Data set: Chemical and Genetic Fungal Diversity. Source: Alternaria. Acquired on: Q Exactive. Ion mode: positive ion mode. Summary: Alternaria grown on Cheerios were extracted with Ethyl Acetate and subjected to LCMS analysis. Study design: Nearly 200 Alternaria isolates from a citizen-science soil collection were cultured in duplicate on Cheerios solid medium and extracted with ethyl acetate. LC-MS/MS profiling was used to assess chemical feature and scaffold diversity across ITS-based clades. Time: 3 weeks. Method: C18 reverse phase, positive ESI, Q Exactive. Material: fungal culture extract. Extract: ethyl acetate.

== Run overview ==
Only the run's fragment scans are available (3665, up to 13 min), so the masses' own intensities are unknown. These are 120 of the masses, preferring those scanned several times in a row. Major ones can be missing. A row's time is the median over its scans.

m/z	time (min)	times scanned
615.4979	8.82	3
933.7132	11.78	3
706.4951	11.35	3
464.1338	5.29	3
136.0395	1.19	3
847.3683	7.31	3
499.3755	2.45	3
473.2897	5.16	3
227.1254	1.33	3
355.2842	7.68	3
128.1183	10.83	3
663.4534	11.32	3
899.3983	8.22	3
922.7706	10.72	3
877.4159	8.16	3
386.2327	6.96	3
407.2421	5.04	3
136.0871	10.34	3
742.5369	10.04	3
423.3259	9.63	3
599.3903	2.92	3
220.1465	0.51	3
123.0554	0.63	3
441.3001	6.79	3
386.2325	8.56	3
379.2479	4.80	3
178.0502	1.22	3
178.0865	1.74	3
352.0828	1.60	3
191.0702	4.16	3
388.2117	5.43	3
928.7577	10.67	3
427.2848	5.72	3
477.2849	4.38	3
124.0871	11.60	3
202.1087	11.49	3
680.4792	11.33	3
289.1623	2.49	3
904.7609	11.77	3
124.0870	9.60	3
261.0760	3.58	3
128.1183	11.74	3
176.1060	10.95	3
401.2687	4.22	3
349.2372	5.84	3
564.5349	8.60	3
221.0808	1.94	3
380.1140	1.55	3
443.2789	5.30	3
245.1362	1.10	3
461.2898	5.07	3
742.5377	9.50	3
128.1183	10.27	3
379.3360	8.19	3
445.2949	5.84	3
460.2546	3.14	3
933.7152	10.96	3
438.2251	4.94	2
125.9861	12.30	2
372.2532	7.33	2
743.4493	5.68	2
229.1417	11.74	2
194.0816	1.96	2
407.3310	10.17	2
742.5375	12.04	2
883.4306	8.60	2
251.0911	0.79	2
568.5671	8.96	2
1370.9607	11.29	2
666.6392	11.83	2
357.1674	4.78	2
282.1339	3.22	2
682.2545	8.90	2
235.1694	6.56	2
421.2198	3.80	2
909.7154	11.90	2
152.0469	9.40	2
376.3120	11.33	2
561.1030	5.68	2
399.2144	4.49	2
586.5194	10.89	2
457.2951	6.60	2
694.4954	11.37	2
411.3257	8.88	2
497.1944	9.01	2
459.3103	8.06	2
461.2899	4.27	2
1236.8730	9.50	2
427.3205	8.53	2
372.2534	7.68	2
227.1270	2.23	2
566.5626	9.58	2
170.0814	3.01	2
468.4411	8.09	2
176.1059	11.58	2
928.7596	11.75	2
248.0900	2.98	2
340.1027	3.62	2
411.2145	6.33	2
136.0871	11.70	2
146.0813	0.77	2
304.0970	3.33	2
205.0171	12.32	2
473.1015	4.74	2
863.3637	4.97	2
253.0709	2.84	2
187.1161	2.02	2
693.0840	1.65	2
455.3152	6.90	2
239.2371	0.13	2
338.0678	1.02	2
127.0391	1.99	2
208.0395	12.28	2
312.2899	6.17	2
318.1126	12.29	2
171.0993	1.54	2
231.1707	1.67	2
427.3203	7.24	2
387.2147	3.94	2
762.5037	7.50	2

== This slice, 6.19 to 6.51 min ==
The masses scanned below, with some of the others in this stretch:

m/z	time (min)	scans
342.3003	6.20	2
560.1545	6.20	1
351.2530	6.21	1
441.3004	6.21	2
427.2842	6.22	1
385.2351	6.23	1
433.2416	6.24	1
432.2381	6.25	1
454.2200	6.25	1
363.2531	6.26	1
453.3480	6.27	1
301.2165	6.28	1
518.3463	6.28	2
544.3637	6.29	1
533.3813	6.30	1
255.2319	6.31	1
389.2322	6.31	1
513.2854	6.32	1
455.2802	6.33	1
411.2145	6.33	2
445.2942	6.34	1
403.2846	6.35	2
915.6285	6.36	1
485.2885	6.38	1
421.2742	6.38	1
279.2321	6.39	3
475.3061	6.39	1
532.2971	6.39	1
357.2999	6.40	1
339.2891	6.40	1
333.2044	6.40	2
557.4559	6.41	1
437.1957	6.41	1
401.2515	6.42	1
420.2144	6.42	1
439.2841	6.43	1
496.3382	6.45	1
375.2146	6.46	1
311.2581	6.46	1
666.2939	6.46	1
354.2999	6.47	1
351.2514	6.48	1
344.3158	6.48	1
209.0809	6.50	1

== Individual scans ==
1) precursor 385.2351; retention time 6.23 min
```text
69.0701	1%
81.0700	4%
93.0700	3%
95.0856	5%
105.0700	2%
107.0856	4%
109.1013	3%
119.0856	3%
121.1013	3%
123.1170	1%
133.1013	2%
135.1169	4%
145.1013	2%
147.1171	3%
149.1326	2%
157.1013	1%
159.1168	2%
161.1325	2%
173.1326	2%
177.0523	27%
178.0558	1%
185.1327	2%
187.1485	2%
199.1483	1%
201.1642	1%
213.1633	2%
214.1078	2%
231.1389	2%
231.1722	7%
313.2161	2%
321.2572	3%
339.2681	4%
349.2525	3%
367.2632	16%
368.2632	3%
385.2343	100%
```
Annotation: Ion C22H34NaO4+, likely [M+Na]+ of C22H34O4; structure open. Confidence 0.96. Class: Prenol lipids.
Peak assignments: 69.0701 = C5H9+; 81.0700 = C6H9+; 93.0700 = C7H9+; 95.0856 = C7H11+; 105.0700 = C8H9+; 107.0856 = C8H11+; 109.1013 = C8H13+; 119.0856 = C9H11+; 123.1170 = C9H15+; 133.1013 = C10H13+; 135.1169 = C10H15+; 145.1013 = C11H13+; 147.1171 = C11H15+; 149.1326 = C11H17+; 157.1013 = C12H13+; 159.1168 = C12H15+; 161.1325 = C12H17+; 173.1326 = C13H17+; 177.0523 = C8H10NaO3+; 185.1327 = C14H17+; 187.1485 = C14H19+; 199.1483 = C15H19+; 201.1642 = C15H21+; 213.1633 = C16H21+; 231.1389 = C15H19O2+; 231.1722 = C14H24NaO+; 313.2161 = C21H29O2+; 385.2343 = precursor

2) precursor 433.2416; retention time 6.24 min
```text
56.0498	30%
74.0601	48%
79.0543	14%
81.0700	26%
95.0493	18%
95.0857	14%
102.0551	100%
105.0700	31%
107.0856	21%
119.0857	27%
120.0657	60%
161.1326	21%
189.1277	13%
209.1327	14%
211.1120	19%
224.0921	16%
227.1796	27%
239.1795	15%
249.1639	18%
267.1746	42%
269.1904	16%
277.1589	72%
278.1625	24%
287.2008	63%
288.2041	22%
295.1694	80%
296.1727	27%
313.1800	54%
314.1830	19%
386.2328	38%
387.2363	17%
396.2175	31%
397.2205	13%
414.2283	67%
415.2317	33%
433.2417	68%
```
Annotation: Tentative composition C24H34NO6+. What was isolated is the M+1 isotope of that ion. Confidence 0.89.

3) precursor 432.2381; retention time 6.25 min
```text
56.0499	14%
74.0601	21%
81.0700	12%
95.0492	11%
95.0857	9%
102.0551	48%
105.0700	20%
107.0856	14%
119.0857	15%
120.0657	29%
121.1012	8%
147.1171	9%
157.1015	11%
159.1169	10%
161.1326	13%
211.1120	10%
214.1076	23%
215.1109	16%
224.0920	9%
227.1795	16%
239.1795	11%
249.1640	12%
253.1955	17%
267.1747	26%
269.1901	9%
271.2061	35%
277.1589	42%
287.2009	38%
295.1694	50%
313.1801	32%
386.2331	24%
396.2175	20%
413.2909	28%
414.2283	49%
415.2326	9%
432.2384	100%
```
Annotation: Composition C24H34NO6+; not identified further. Confidence 0.98.
Peak assignments: 56.0499 = C3H6N+; 74.0601 = C3H8NO+; 81.0700 = C6H9+; 95.0492 = C6H7O+; 95.0857 = C7H11+; 102.0551 = C4H8NO2+; 105.0700 = C8H9+; 107.0856 = C8H11+; 119.0857 = C9H11+; 120.0657 = C4H10NO3+; 147.1171 = C11H15+; 157.1015 = C12H13+; 159.1169 = C12H15+; 161.1326 = C12H17+; 211.1120 = C15H15O+; 214.1076 = C10H16NO4+; 224.0920 = C11H14NO4+; 227.1795 = C17H23+; 239.1795 = C18H23+; 249.1640 = C19H21+; 253.1955 = C19H25+; 267.1747 = C19H23O+; 269.1901 = C19H25O+; 271.2061 = C19H27O+; 287.2009 = C19H27O2+; 295.1694 = C20H23O2+; 313.1801 = C20H25O3+; 386.2331 = C23H32NO4+ (loss of CH2O2); 396.2175 = C24H30NO4+ (loss of 2 H2O); 414.2283 = C24H32NO5+ (loss of H2O); 432.2384 = precursor

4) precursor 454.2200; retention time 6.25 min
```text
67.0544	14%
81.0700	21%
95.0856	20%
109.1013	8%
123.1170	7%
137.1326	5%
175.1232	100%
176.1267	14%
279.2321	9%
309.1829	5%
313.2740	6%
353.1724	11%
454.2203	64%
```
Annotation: Ion C24H33NNaO6+, likely [M+Na]+ of C24H33NO6; structure open.

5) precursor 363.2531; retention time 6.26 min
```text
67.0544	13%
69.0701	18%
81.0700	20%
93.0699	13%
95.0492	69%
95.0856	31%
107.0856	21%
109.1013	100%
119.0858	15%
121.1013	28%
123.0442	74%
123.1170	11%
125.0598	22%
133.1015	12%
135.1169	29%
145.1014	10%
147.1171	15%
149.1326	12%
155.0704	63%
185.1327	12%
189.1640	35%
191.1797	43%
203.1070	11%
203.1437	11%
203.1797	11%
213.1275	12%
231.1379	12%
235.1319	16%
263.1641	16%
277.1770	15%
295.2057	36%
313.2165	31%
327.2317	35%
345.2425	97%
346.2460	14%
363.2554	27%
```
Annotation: Elutes with scan 1, and together they fit one molecule, C22H34O4, as [M+Na]+ there and [M+H]+ here. So this ion is probably C22H35O4+.
Peak assignments: 67.0544 = C5H7+; 69.0701 = C5H9+; 81.0700 = C6H9+; 93.0699 = C7H9+; 95.0492 = C6H7O+; 95.0856 = C7H11+; 107.0856 = C8H11+; 109.1013 = C8H13+; 119.0858 = C9H11+; 123.0442 = C7H7O2+; 123.1170 = C9H15+; 125.0598 = C7H9O2+; 133.1015 = C10H13+; 135.1169 = C10H15+; 145.1014 = C11H13+; 147.1171 = C11H15+; 149.1326 = C11H17+; 155.0704 = C8H11O3+; 185.1327 = C14H17+; 189.1640 = C14H21+; 191.1797 = C14H23+; 203.1070 = C13H15O2+; 203.1437 = C14H19O+; 203.1797 = C15H23+; 231.1379 = C15H19O2+; 263.1641 = C16H23O3+; 295.2057 = C21H27O+; 313.2165 = C21H29O2+; 327.2317 = C22H31O2+ (loss of 2 H2O); 345.2425 = C22H33O3+ (loss of H2O); 363.2554 = precursor

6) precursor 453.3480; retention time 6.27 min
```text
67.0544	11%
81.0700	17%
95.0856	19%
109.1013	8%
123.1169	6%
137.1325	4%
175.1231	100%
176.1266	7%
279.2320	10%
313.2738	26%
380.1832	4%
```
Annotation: Tentative composition C29H45N2O2+. This scan alone may not settle the call. Confidence 0.80.
Peak assignments: 67.0544 = C5H7+; 81.0700 = C6H9+; 95.0856 = C7H11+; 109.1013 = C8H13+; 123.1169 = C9H15+; 137.1325 = C10H17+; 175.1231 = C11H15N2+; 279.2320 = C18H31O2+

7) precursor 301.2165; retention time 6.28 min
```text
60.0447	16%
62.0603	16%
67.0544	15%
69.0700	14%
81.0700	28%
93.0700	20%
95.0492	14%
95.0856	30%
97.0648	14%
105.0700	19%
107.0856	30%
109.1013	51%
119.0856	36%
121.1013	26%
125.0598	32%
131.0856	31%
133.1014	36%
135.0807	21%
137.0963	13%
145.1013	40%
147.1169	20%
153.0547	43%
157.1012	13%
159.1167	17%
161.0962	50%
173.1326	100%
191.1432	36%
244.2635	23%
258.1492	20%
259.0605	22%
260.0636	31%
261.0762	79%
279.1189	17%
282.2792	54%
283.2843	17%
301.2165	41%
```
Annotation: Composition C20H29O2+; not identified further. Confidence 0.99.
Peak assignments: 67.0544 = C5H7+; 69.0700 = C5H9+; 81.0700 = C6H9+; 93.0700 = C7H9+; 95.0492 = C6H7O+; 95.0856 = C7H11+; 97.0648 = C6H9O+; 105.0700 = C8H9+; 107.0856 = C8H11+; 109.1013 = C8H13+; 119.0856 = C9H11+; 125.0598 = C7H9O2+; 131.0856 = C10H11+; 133.1014 = C10H13+; 135.0807 = C9H11O+; 137.0963 = C9H13O+; 145.1013 = C11H13+; 147.1169 = C11H15+; 157.1012 = C12H13+; 159.1167 = C12H15+; 161.0962 = C11H13O+; 173.1326 = C13H17+; 191.1432 = C13H19O+; 301.2165 = precursor

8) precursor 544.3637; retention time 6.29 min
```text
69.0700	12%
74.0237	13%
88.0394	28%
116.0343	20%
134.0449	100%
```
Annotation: Tentative composition C32H50NO6+. This scan alone may not settle the call. Confidence 0.61.
Peak assignments: 69.0700 = C5H9+; 74.0237 = C2H4NO2+; 88.0394 = C3H6NO2+; 116.0343 = C4H6NO3+; 134.0449 = C4H8NO4+

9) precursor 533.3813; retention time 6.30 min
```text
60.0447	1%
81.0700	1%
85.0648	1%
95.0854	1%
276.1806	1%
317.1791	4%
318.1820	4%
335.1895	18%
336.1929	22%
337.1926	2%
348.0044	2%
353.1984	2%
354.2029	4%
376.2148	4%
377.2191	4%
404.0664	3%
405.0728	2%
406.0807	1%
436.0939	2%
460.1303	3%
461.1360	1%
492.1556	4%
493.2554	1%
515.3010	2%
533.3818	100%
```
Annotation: Tentative composition C30H54NaO6+. This scan alone may not settle the call.

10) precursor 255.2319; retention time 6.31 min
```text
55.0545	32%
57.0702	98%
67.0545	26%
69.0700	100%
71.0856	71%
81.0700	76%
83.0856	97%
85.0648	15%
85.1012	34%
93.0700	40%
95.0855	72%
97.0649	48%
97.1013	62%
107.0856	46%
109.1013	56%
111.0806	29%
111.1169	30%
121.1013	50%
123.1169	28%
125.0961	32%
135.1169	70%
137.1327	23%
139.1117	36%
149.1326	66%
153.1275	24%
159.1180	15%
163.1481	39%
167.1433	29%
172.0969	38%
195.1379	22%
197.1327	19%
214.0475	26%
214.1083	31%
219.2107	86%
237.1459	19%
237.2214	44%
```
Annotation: Composition C16H31O2+; not identified further. Confidence 1.00. Class: Fatty Acyls.
Peak assignments: 55.0545 = C4H7+; 57.0702 = C4H9+; 67.0545 = C5H7+; 69.0700 = C5H9+; 71.0856 = C5H11+; 81.0700 = C6H9+; 83.0856 = C6H11+; 85.0648 = C5H9O+; 85.1012 = C6H13+; 93.0700 = C7H9+; 95.0855 = C7H11+; 97.0649 = C6H9O+; 97.1013 = C7H13+; 107.0856 = C8H11+; 109.1013 = C8H13+; 111.0806 = C7H11O+; 111.1169 = C8H15+; 123.1169 = C9H15+; 125.0961 = C8H13O+; 135.1169 = C10H15+; 137.1327 = C10H17+; 139.1117 = C9H15O+; 153.1275 = C10H17O+; 167.1433 = C11H19O+ (loss of C5H12O); 219.2107 = C16H27+ (loss of 2 H2O); 237.2214 = C16H29O+ (loss of H2O)

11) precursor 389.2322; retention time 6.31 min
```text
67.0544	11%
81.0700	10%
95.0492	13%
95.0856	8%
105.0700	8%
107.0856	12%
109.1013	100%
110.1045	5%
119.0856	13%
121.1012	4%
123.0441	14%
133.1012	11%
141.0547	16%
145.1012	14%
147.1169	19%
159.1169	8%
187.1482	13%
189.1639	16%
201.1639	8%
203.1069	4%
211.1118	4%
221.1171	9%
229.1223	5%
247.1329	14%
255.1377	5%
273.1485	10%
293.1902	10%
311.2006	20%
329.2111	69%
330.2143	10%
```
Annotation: Ion C23H33O5+, likely [M+H]+ of C23H32O5; structure open. Confidence 0.89. Class: Prenol lipids.
Peak assignments: 67.0544 = C5H7+; 81.0700 = C6H9+; 95.0492 = C6H7O+; 95.0856 = C7H11+; 105.0700 = C8H9+; 107.0856 = C8H11+; 109.1013 = C8H13+; 119.0856 = C9H11+; 123.0441 = C7H7O2+; 133.1012 = C10H13+; 141.0547 = C7H9O3+; 145.1012 = C11H13+; 147.1169 = C11H15+; 159.1169 = C12H15+; 187.1482 = C14H19+; 189.1639 = C14H21+; 201.1639 = C15H21+; 203.1069 = C13H15O2+; 211.1118 = C15H15O+; 221.1171 = C13H17O3+; 229.1223 = C15H17O2+; 247.1329 = C15H19O3+; 255.1377 = C17H19O2+; 273.1485 = C17H21O3+; 293.1902 = C21H25O+; 311.2006 = C21H27O2+ (loss of C2H6O3); 329.2111 = C21H29O3+ (loss of C2H4O2)
Possible structures for C23H32O5 [M+H]+ (probability): Tricycloalternarene b, CC(=O)OCC(C)=CCCC(C)C1=CCC2(C)OC3=C(CC12)C(=O)C(O)CC3: 11%; CC(=O)OC(C)(C)C=CCC(C)C1=CCC2(C)OC3=C(CC12)C(=O)C(O)CC3 (in silico): 4%; CC(=O)OCC(C)=CCCC(C)C1=CCC2(C)OC3=C(CC12)C(=O)CCC3O (in silico): 4%; other: 81%

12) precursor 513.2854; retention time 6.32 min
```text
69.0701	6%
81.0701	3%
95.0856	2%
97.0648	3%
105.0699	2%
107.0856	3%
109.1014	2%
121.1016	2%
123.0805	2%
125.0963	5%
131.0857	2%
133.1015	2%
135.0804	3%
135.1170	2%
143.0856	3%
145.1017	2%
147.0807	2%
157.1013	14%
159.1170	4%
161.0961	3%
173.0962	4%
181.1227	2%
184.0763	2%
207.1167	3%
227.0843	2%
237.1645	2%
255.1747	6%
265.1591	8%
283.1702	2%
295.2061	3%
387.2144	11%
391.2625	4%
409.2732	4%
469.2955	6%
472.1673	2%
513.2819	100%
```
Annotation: Neutral losses: CO2 to 469.2955. By mass alone: 159.1170 C12H15+, 157.1013 C12H13+, 145.1017 C11H13+, 143.0856 C11H11+, 135.1170 C10H15+, 135.0804 C9H11O+, 133.1015 C10H13+, 131.0857 C10H11+, 125.0963 C8H13O+, 123.0805 C8H11O+, 109.1014 C8H13+, 107.0856 C8H11+, 105.0699 C8H9+, 97.0648 C6H9O+, 95.0856 C7H11+, 81.0701 C6H9+, 69.0701 C5H9+.

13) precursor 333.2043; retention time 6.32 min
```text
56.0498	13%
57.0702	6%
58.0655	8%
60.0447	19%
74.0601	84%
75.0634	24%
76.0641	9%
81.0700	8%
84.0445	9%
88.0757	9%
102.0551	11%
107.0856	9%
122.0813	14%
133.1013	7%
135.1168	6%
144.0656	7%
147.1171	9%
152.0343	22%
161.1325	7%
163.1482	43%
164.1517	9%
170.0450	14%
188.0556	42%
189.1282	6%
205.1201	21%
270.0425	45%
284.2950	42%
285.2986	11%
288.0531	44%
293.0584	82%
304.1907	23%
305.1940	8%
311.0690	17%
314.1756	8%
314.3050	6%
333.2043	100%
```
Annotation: Tentative composition C18H30NaO4+. This scan alone may not settle the call. Much of the strong signal is not assigned to this ion.

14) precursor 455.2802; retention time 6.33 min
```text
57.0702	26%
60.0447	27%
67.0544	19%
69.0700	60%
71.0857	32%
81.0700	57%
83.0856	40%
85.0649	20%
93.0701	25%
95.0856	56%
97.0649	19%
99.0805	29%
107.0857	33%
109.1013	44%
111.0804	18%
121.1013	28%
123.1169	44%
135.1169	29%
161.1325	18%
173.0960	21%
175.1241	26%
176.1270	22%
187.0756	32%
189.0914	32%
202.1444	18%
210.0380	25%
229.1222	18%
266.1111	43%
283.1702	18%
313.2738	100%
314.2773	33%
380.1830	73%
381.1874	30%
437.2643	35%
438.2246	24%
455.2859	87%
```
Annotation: By mass alone: 161.1325 C12H17+, 135.1169 C10H15+, 123.1169 C9H15+, 111.0804 C7H11O+, 109.1013 C8H13+, 107.0857 C8H11+, 99.0805 C6H11O+, 97.0649 C6H9O+, 95.0856 C7H11+, 93.0701 C7H9+, 85.0649 C5H9O+, 83.0856 C6H11+, 81.0700 C6H9+, 71.0857 C5H11+, 69.0700 C5H9+, 67.0544 C5H7+, 60.0447 C2H6NO+, 57.0702 C4H9+.

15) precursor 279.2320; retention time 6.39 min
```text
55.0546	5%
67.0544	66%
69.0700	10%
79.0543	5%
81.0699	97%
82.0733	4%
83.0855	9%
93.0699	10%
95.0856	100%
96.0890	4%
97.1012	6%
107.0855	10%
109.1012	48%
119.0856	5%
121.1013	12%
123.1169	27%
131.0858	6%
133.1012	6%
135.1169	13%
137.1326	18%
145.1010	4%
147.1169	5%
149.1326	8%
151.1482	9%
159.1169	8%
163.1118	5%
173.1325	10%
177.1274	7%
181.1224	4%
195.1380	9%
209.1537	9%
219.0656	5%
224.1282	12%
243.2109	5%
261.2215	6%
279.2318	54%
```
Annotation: Composition C18H31O2+; not identified further. Confidence 1.00. Class: Fatty Acyls.
Peak assignments: 55.0546 = C4H7+; 67.0544 = C5H7+; 69.0700 = C5H9+; 79.0543 = C6H7+; 81.0699 = C6H9+; 83.0855 = C6H11+; 93.0699 = C7H9+; 95.0856 = C7H11+; 97.1012 = C7H13+; 107.0855 = C8H11+; 109.1012 = C8H13+; 119.0856 = C9H11+; 123.1169 = C9H15+; 131.0858 = C10H11+; 133.1012 = C10H13+; 135.1169 = C10H15+; 137.1326 = C10H17+; 145.1010 = C11H13+; 147.1169 = C11H15+; 149.1326 = C11H17+; 151.1482 = C11H19+; 163.1118 = C11H15O+; 177.1274 = C12H17O+; 181.1224 = C11H17O2+ (loss of C7H14); 195.1380 = C12H19O2+ (loss of C6H12); 209.1537 = C13H21O2+ (loss of C5H10); 243.2109 = C18H27+ (loss of 2 H2O); 261.2215 = C18H29O+ (loss of H2O); 279.2318 = precursor

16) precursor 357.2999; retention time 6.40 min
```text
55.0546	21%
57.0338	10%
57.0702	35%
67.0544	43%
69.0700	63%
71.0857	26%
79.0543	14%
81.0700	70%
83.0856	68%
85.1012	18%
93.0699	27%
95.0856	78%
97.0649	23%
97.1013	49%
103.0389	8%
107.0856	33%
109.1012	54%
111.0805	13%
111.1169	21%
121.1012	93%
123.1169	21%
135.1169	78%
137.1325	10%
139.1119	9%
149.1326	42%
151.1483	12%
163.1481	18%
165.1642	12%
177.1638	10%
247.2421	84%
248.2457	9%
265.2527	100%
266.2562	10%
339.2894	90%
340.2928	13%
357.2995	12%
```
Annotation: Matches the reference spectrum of MG 18:1: C21H40O4, ion [M+H]+. The chain is known only by its carbons and double bonds. Class: monoacylglycerol.
Peak assignments: 55.0546 = C4H7+; 57.0338 = C3H5O+; 57.0702 = C4H9+; 67.0544 = C5H7+; 69.0700 = C5H9+; 71.0857 = C5H11+; 79.0543 = C6H7+; 81.0700 = C6H9+; 83.0856 = C6H11+; 85.1012 = C6H13+; 93.0699 = C7H9+; 95.0856 = C7H11+; 97.0649 = C6H9O+; 97.1013 = C7H13+; 107.0856 = C8H11+; 109.1012 = C8H13+; 111.0805 = C7H11O+; 111.1169 = C8H15+; 123.1169 = C9H15+; 135.1169 = C10H15+; 137.1325 = C10H17+; 139.1119 = C9H15O+; 149.1326 = C11H17+; 151.1483 = C11H19+; 163.1481 = C12H19+; 165.1642 = C12H21+; 177.1638 = C13H21+; 247.2421 = C18H31+; 265.2527 = C18H33O+ (loss of C3H8O3); 339.2894 = C21H39O3+ (loss of H2O); 357.2995 = precursor

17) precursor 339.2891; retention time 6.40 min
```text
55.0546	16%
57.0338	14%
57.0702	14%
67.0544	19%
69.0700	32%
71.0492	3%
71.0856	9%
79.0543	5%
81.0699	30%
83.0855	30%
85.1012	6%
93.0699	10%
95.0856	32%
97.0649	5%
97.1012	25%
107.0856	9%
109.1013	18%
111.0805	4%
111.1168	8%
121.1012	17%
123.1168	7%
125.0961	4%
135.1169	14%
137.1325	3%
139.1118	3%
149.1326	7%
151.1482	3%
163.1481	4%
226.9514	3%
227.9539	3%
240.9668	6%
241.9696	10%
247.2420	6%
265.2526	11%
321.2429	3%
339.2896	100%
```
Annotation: Appears at about the same time as scan 16, and the two masses fit one molecule, C21H40O4, as [M+H]+ there and [M+H-H2O]+ here. So this ion is probably C21H39O3+.
Peak assignments: 55.0546 = C4H7+; 57.0338 = C3H5O+; 57.0702 = C4H9+; 67.0544 = C5H7+; 69.0700 = C5H9+; 71.0492 = C4H7O+; 71.0856 = C5H11+; 79.0543 = C6H7+; 81.0699 = C6H9+; 83.0855 = C6H11+; 85.1012 = C6H13+; 93.0699 = C7H9+; 95.0856 = C7H11+; 97.0649 = C6H9O+; 97.1012 = C7H13+; 107.0856 = C8H11+; 109.1013 = C8H13+; 111.0805 = C7H11O+; 111.1168 = C8H15+; 123.1168 = C9H15+; 125.0961 = C8H13O+; 135.1169 = C10H15+; 137.1325 = C10H17+; 139.1118 = C9H15O+; 149.1326 = C11H17+; 151.1482 = C11H19+; 163.1481 = C12H19+; 247.2420 = C18H31+ (loss of C3H8O3); 265.2526 = C18H33O+ (loss of C3H6O2); 339.2896 = precursor

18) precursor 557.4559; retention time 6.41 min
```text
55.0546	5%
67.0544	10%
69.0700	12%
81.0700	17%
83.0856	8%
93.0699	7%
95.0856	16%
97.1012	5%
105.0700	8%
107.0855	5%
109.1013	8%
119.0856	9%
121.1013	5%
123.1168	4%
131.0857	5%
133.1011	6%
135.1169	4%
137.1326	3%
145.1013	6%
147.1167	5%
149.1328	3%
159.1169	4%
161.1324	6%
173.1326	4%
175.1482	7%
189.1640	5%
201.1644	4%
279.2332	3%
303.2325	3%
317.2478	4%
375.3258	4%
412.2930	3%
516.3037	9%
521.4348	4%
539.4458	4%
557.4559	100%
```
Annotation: Composition C36H61O4+; not identified further. Confidence 1.00. Class: Fatty Acyls.
Peak assignments: 55.0546 = C4H7+; 67.0544 = C5H7+; 69.0700 = C5H9+; 81.0700 = C6H9+; 83.0856 = C6H11+; 93.0699 = C7H9+; 95.0856 = C7H11+; 97.1012 = C7H13+; 105.0700 = C8H9+; 107.0855 = C8H11+; 109.1013 = C8H13+; 119.0856 = C9H11+; 123.1168 = C9H15+; 131.0857 = C10H11+; 133.1011 = C10H13+; 135.1169 = C10H15+; 137.1326 = C10H17+; 145.1013 = C11H13+; 147.1167 = C11H15+; 149.1328 = C11H17+; 159.1169 = C12H15+; 161.1324 = C12H17+; 173.1326 = C13H17+; 175.1482 = C13H19+; 189.1640 = C14H21+; 201.1644 = C15H21+; 303.2325 = C20H31O2+; 317.2478 = C21H33O2+; 375.3258 = C25H43O2+; 521.4348 = C36H57O2+ (loss of 2 H2O); 539.4458 = C36H59O3+ (loss of H2O); 557.4559 = precursor

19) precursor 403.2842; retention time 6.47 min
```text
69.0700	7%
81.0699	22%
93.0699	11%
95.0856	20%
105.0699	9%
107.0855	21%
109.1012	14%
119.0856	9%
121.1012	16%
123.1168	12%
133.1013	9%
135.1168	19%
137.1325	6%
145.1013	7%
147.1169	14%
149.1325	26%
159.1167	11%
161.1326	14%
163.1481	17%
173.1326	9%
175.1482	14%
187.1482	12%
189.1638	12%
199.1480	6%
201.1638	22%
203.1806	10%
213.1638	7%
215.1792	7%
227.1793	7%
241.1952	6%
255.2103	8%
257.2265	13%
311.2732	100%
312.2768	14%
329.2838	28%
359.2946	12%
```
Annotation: Composition C25H39O4+; not identified further. Confidence 0.93. Class: Steroids and steroid derivatives.
Peak assignments: 69.0700 = C5H9+; 81.0699 = C6H9+; 93.0699 = C7H9+; 95.0856 = C7H11+; 105.0699 = C8H9+; 107.0855 = C8H11+; 109.1012 = C8H13+; 119.0856 = C9H11+; 123.1168 = C9H15+; 133.1013 = C10H13+; 135.1168 = C10H15+; 137.1325 = C10H17+; 145.1013 = C11H13+; 147.1169 = C11H15+; 149.1325 = C11H17+; 159.1167 = C12H15+; 161.1326 = C12H17+; 163.1481 = C12H19+; 173.1326 = C13H17+; 175.1482 = C13H19+; 187.1482 = C14H19+; 189.1638 = C14H21+; 199.1480 = C15H19+; 201.1638 = C15H21+; 203.1806 = C15H23+; 213.1638 = C16H21+; 215.1792 = C16H23+; 227.1793 = C17H23+; 241.1952 = C18H25+; 255.2103 = C19H27+; 257.2265 = C19H29+; 311.2732 = C23H35+ (loss of C2H4O4); 329.2838 = C23H37O+ (loss of C2H2O3); 359.2946 = C24H39O2+ (loss of CO2)

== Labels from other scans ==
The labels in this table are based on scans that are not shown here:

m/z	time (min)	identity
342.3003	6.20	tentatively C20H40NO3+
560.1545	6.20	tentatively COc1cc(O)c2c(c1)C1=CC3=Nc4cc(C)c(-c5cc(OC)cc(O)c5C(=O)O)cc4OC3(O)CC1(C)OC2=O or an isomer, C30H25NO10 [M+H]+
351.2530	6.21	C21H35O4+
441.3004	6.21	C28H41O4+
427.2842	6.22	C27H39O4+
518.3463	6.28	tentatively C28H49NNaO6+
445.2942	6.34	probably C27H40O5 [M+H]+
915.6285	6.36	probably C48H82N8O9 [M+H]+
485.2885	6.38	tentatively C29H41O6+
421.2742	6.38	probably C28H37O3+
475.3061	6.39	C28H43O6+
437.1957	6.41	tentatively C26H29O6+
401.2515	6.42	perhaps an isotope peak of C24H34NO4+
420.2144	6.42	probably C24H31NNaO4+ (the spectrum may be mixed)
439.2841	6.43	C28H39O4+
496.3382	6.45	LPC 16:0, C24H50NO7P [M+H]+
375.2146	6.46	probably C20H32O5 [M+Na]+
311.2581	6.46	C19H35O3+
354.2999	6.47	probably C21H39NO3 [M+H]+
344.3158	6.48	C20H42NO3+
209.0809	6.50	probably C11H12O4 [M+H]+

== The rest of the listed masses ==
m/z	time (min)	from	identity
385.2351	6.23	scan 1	probably C22H34O4 [M+Na]+
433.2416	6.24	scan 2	perhaps an isotope peak of C24H34NO6+
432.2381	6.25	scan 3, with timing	probably [M+H]+ of the molecule that gives 454.2200 (C24H33NO6)
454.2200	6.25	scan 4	probably C24H33NO6 [M+Na]+
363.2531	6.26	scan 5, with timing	probably [M+H]+ of the molecule that gives 385.2351 (C22H34O4)
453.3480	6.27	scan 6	tentatively C29H45N2O2+
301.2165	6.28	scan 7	C20H29O2+
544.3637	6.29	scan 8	tentatively C32H50NO6+
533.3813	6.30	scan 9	tentatively C30H54NaO6+
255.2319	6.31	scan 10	C16H31O2+
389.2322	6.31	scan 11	probably C23H32O5 [M+H]+
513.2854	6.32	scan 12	unknown
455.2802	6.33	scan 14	unknown
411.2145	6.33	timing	probably [M+Na]+ of the molecule that gives 389.2322 (C23H32O5)
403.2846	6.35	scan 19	C25H39O4+
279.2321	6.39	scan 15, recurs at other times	C18H31O2+ (perhaps background, or a peak's tail)
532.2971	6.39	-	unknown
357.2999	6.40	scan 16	putatively MG 18:1, C21H40O4 [M+H]+
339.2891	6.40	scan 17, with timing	probably [M+H-H2O]+ of the molecule that gives 357.2999 (putatively MG 18:1)
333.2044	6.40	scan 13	tentatively C18H30NaO4+ (the spectrum may be mixed)
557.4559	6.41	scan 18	C36H61O4+
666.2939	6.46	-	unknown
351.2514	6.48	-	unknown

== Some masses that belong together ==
- At 6.23 min, 2 masses probably come from one molecule, C22H34O4: 385.2351 [M+Na]+ and 363.2531 [M+H]+.
- At 6.25 min, 2 masses probably come from one molecule, C24H33NO6: 454.2200 [M+Na]+ and 432.2381 [M+H]+.
- At 6.31 min, 2 masses probably come from one molecule, C23H32O5: 389.2322 [M+H]+ and 411.2145 [M+Na]+.
- At 6.40 min, 2 masses probably come from one molecule, putatively MG 18:1 (C21H40O4): 357.2999 [M+H]+ and 339.2891 [M+H-H2O]+.